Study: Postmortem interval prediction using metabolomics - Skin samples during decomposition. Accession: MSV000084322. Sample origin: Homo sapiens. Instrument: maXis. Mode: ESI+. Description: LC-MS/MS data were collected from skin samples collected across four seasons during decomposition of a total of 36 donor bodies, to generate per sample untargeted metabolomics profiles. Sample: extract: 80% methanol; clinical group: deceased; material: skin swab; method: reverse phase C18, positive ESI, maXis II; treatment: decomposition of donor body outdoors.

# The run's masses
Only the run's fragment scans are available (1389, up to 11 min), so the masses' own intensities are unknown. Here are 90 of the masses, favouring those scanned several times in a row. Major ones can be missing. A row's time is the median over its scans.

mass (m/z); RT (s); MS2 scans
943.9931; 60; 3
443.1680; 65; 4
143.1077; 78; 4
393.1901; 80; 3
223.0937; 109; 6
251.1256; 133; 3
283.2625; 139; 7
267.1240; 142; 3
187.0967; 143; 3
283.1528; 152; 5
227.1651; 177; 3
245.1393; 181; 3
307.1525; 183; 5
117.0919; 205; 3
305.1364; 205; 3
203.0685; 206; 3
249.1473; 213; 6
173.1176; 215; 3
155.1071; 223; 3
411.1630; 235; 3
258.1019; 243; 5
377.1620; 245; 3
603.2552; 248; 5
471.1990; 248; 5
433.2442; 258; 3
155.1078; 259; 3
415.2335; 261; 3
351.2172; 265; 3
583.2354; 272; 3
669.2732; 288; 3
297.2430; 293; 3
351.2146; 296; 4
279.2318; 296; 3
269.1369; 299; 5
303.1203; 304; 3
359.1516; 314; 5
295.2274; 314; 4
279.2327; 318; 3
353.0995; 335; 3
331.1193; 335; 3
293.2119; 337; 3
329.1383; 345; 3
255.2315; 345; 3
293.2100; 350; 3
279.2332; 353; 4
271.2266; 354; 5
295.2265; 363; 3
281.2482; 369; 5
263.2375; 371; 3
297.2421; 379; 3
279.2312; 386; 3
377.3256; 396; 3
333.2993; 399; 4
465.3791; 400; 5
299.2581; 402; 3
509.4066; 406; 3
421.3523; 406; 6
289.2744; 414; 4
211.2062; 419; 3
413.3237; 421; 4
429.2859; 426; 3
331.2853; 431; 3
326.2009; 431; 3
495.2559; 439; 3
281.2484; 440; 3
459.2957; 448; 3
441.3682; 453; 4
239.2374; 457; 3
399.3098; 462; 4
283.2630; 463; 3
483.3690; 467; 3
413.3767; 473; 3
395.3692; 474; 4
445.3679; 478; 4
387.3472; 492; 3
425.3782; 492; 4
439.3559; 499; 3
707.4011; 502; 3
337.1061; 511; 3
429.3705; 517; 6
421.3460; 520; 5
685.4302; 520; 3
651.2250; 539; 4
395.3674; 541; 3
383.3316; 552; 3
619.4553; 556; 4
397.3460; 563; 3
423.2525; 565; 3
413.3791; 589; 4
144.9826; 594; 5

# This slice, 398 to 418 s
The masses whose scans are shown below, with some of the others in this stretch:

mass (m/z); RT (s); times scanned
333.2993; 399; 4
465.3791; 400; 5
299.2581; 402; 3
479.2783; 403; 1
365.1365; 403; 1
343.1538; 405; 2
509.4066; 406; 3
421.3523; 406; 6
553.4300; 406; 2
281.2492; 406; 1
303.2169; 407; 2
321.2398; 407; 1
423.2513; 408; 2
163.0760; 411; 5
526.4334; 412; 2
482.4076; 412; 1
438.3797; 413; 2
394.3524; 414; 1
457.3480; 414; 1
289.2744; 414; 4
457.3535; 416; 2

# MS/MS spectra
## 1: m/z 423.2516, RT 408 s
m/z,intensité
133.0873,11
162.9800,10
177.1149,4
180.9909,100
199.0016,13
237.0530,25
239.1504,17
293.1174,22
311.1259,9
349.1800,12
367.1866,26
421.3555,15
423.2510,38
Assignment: [M+H]+ of C20H39O7P, probably dibutyl 2-dibutoxyphosphorylbutanedioate, CCCCOC(=O)CC(C(=O)OCCCC)P(=O)(OCCCC)OCCCC.
Structure candidates for C20H39O7P [M+H]+, most likely first:
  dibutyl 2-dibutoxyphosphorylbutanedioate, CCCCOC(=O)CC(C(=O)OCCCC)P(=O)(OCCCC)OCCCC (0.75)
  none of these (0.25)
Peak assignments:
  133.0873 C6H13O3+
  162.9800 C4H4O5P+
  180.9909 C4H6O6P+
  237.0530 C8H14O6P+
  293.1174 C12H22O6P+
  311.1259 C12H24O7P+
  349.1800 C16H30O6P+ (C4H10O lost)
  367.1866 C16H32O7P+ (C4H8 lost)
  423.2510 precursor

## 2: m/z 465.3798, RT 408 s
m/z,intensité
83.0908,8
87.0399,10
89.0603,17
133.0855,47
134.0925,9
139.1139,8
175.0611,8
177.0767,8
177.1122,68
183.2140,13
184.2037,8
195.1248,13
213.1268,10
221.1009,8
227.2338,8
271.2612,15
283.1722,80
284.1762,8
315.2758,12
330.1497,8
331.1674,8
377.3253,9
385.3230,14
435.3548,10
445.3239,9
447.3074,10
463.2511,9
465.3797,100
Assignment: Likely formula C25H52O7 ([M+H]+, ion C25H53O7+). A better scan would help confirm this.
Structure candidates for C25H52O7 [M+H]+, most likely first:
  CCCCCCCCCCCCCOCCOCCOCCOCCOCCOCCO (0.26)
  CC(C)CCCCCCCCCCOCCOCCOCCOCCOCCOCCO (0.06)
  CCCCCCC(CCCCC)COCCOCCOCCOCCOCCOCCO (0.04)
  CCCCCCCOCCOCCOCCOCCOCCOCCOCCCCCC (0.03)
  none of these (0.61)
Peak assignments:
  175.0611 C7H11O5+
  177.0767 C7H13O5+
  195.1248 C8H19O5+
  221.1009 C9H17O6+
  271.2612 C17H35O2+
  283.1722 C12H27O7+
  377.3253 C21H45O5+ (C4H8O2 lost)
  465.3797 precursor

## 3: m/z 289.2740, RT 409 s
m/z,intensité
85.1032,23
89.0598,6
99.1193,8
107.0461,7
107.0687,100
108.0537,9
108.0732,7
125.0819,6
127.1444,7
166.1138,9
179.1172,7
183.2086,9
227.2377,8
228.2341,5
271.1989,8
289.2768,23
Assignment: Likely formula C17H36O3 ([M+H]+, ion C17H37O3+). A better scan would help confirm this.
Structure candidates for C17H36O3 [M+H]+, most likely first:
  2-(2-tridecoxyethoxy)ethanol, CCCCCCCCCCCCCOCCOCCO (0.10)
  none of these (0.90)
Peak assignments:
  107.0687 C4H11O3+
  227.2377 C15H31O+ (C2H6O2 lost)
  289.2768 precursor

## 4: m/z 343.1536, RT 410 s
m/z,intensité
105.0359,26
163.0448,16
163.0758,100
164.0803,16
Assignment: [M+H]+ of C20H22O5; best candidate, uncertain: Di(propylene glycol) dibenzoate, CC(COCC(C)OC(=O)c1ccccc1)OC(=O)c1ccccc1. A better scan would help confirm this.
Structure candidates for C20H22O5 [M+H]+, most likely first:
  Di(propylene glycol) dibenzoate, CC(COCC(C)OC(=O)c1ccccc1)OC(=O)c1ccccc1 (0.58)
  2-(2-benzoyloxypropoxy)propyl benzoate, CC(COC(=O)c1ccccc1)OCC(C)OC(=O)c1ccccc1 (0.07)
  3-(3-benzoyloxypropoxy)propyl benzoate, O=C(OCCCOCCCOC(=O)c1ccccc1)c1ccccc1 (0.04)
  none of these (0.31)
Peak assignments:
  163.0758 C10H11O2+

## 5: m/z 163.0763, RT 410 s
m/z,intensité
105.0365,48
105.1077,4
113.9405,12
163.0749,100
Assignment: The ion is C10H11O2+. A better scan would help confirm this.

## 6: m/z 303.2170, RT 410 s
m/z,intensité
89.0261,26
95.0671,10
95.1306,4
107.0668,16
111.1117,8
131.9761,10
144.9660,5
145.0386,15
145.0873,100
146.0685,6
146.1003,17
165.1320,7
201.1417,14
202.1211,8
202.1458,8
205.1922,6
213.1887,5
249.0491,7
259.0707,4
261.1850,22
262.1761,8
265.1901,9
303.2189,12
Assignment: The ion is C16H31O5+. A better scan would help confirm this. Much of the strong signal is not assigned to this ion.

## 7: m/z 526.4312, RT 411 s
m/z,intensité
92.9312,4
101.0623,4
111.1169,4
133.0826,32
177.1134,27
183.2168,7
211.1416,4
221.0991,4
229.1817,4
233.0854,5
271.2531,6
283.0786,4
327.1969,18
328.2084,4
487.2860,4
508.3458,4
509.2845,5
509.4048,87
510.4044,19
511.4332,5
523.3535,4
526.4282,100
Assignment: Best ion formula, uncertain: C27H60NO8+. Class: Organooxygen compounds. A better scan would help confirm this.
Peak assignments:
  111.1169 C8H15+
  229.1817 C13H25O3+
  509.4048 C27H57O8+ (NH3 lost)
  510.4044 C26H56NO8+ (CH4 lost)
  526.4282 precursor

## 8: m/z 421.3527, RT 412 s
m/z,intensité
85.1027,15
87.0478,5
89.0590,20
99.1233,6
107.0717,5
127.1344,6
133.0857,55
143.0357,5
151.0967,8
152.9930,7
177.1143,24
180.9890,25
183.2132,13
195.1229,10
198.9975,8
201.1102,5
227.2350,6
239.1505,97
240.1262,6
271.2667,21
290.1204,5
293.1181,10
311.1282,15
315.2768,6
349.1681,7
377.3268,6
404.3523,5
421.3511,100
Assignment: Likely formula C23H48O6 ([M+H]+, ion C23H49O6+). Class: Organooxygen compounds.
Peak assignments:
  85.1027 C6H13+
  107.0717 C4H11O3+
  151.0967 C6H15O4+
  195.1229 C8H19O5+
  201.1102 C10H17O4+
  227.2350 C15H31O+
  239.1505 C10H23O6+
  377.3268 C21H45O5+ (C2H4O lost)
  421.3511 precursor

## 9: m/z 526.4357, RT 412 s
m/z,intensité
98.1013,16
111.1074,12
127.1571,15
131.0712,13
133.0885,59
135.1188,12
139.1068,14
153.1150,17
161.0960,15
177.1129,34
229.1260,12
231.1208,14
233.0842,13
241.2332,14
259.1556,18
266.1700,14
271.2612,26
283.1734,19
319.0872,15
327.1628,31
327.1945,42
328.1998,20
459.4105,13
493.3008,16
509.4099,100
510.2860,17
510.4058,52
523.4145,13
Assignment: Best ion formula, uncertain: C27H60NO8+. A better scan would help confirm this.
Peak assignments:
  131.0712 C6H11O3+
  161.0960 C11H13O+
  231.1208 C11H19O5+
  259.1556 C13H23O5+
  271.2612 C17H35O2+
  283.1734 C12H27O7+
  509.4099 C27H57O8+ (NH3 lost)
  510.4058 C26H56NO8+ (CH4 lost)

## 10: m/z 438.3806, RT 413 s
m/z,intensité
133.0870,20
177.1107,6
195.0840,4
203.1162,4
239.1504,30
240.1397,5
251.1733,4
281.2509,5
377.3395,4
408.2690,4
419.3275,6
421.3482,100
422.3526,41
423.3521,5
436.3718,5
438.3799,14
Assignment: The ion is C23H52NO6+. Class: Organooxygen compounds.
Peak assignments:
  239.1504 C10H23O6+
  421.3482 C23H49O6+ (NH3 lost)
  438.3799 precursor

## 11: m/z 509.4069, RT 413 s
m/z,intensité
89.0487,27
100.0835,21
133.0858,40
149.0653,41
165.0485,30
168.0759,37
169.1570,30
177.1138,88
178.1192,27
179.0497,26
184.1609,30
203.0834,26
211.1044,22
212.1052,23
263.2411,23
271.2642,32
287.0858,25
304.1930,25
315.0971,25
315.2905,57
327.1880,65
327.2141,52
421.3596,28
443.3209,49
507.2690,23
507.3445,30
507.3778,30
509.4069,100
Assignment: Best ion formula, uncertain: C27H57O8+. A better scan would help confirm this. Much of the strong signal is not assigned to this ion.

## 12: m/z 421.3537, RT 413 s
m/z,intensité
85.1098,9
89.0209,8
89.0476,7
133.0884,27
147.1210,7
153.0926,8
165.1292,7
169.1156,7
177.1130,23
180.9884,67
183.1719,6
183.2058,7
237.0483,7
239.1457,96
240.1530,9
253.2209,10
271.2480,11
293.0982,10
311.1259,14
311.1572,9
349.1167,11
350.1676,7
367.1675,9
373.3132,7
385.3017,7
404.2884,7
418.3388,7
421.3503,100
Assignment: Best ion formula, uncertain: C23H49O6+. A better scan would help confirm this. Much of the strong signal is not assigned to this ion.

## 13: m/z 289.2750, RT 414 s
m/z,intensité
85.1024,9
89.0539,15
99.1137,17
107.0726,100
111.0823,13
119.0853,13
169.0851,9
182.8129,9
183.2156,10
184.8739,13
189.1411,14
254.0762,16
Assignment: The ion is C17H37O3+. A better scan would help confirm this. Much of the strong signal is not assigned to this ion.

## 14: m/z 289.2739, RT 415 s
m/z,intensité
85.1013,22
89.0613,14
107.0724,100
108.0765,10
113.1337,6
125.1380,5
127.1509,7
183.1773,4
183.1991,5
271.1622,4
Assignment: The ion is C17H37O3+. A better scan would help confirm this. Much of the strong signal is not assigned to this ion.

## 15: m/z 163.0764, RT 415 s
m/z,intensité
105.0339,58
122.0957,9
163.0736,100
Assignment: Likely formula C10H10O2 ([M+H]+, ion C10H11O2+). A better scan would help confirm this.
Structure candidates for C10H10O2 [M+H]+, most likely first:
  Benzoylacetone, CC(=O)CC(=O)c1ccccc1 (0.32)
  Allyl benzoate, C=CCOC(=O)c1ccccc1 (0.11)
  4-phenyl-1,6-dioxaspiro[2.3]hexane, c1ccc(C2COC23CO3)cc1 (0.11)
  none of these (0.46)
Peak assignments:
  105.0339 C7H5O+ (C3H6O lost)
  163.0736 precursor

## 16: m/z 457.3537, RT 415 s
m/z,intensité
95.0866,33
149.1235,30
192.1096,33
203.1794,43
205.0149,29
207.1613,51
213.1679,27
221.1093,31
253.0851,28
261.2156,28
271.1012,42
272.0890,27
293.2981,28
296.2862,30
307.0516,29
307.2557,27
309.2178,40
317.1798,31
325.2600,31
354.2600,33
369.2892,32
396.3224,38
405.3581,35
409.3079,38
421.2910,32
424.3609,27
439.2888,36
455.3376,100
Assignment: Ranked ion formulas (unconfirmed): C27H45N4O2+, score 0.29. Low-mass fragments fit 95.0866 C7H11+.

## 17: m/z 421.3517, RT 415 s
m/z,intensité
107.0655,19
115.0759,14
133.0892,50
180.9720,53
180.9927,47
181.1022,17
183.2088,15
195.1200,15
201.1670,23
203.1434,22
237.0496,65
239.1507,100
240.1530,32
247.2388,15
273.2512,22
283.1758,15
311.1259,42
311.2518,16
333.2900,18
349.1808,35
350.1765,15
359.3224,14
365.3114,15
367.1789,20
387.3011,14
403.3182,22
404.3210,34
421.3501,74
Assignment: The ion is C23H49O6+. A better scan would help confirm this. Much of the strong signal is not assigned to this ion.

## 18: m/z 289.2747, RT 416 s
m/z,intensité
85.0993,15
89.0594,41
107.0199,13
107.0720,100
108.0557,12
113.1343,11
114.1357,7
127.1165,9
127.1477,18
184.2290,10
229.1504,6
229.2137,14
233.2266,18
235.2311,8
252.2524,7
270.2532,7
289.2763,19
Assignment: Likely formula C17H36O3 ([M+H]+, ion C17H37O3+).
Structure candidates for C17H36O3 [M+H]+, most likely first:
  2-(2-tridecoxyethoxy)ethanol, CCCCCCCCCCCCCOCCOCCO (0.39)
  2-[2-(11-methyldodecoxy)ethoxy]ethanol, CC(C)CCCCCCCCCCOCCOCCO (0.04)
  none of these (0.57)
Peak assignments:
  107.0720 C4H11O3+
  113.1343 C8H17+
  127.1477 C9H19+
  289.2763 precursor

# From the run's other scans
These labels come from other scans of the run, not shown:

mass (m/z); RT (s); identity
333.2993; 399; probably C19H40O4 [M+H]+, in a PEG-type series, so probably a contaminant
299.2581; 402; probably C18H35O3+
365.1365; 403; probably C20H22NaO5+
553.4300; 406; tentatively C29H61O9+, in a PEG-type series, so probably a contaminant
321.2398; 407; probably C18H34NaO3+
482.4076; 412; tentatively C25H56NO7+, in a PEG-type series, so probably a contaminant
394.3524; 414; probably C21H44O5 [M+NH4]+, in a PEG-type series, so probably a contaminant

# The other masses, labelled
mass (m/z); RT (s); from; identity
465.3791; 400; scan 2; probably C25H52O7 [M+H]+, in a PEG-type series, so probably a contaminant
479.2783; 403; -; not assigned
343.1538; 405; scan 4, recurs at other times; tentatively Di(propylene glycol) dibenzoate, C20H22O5 [M+H]+, usually a lab contaminant (perhaps background, or a peak's tail)
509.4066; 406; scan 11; tentatively C27H57O8+ (the spectrum may be mixed), in a PEG-type series, so probably a contaminant
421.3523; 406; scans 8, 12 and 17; probably C23H48O6 [M+H]+, in a PEG-type series, so probably a contaminant
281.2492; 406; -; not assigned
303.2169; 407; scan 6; probably C16H31O5+ (the spectrum may be mixed)
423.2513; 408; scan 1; likely dibutyl 2-dibutoxyphosphorylbutanedioate, C20H39O7P [M+H]+, usually a lab contaminant
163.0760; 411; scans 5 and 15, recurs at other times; probably C10H10O2 [M+H]+ (perhaps background, or a peak's tail)
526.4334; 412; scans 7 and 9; tentatively C27H60NO8+, in a PEG-type series, so probably a contaminant
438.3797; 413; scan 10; C23H52NO6+, in a PEG-type series, so probably a contaminant
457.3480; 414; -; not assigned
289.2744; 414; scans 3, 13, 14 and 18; probably C17H36O3 [M+H]+, in a PEG-type series, so probably a contaminant
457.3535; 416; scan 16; not assigned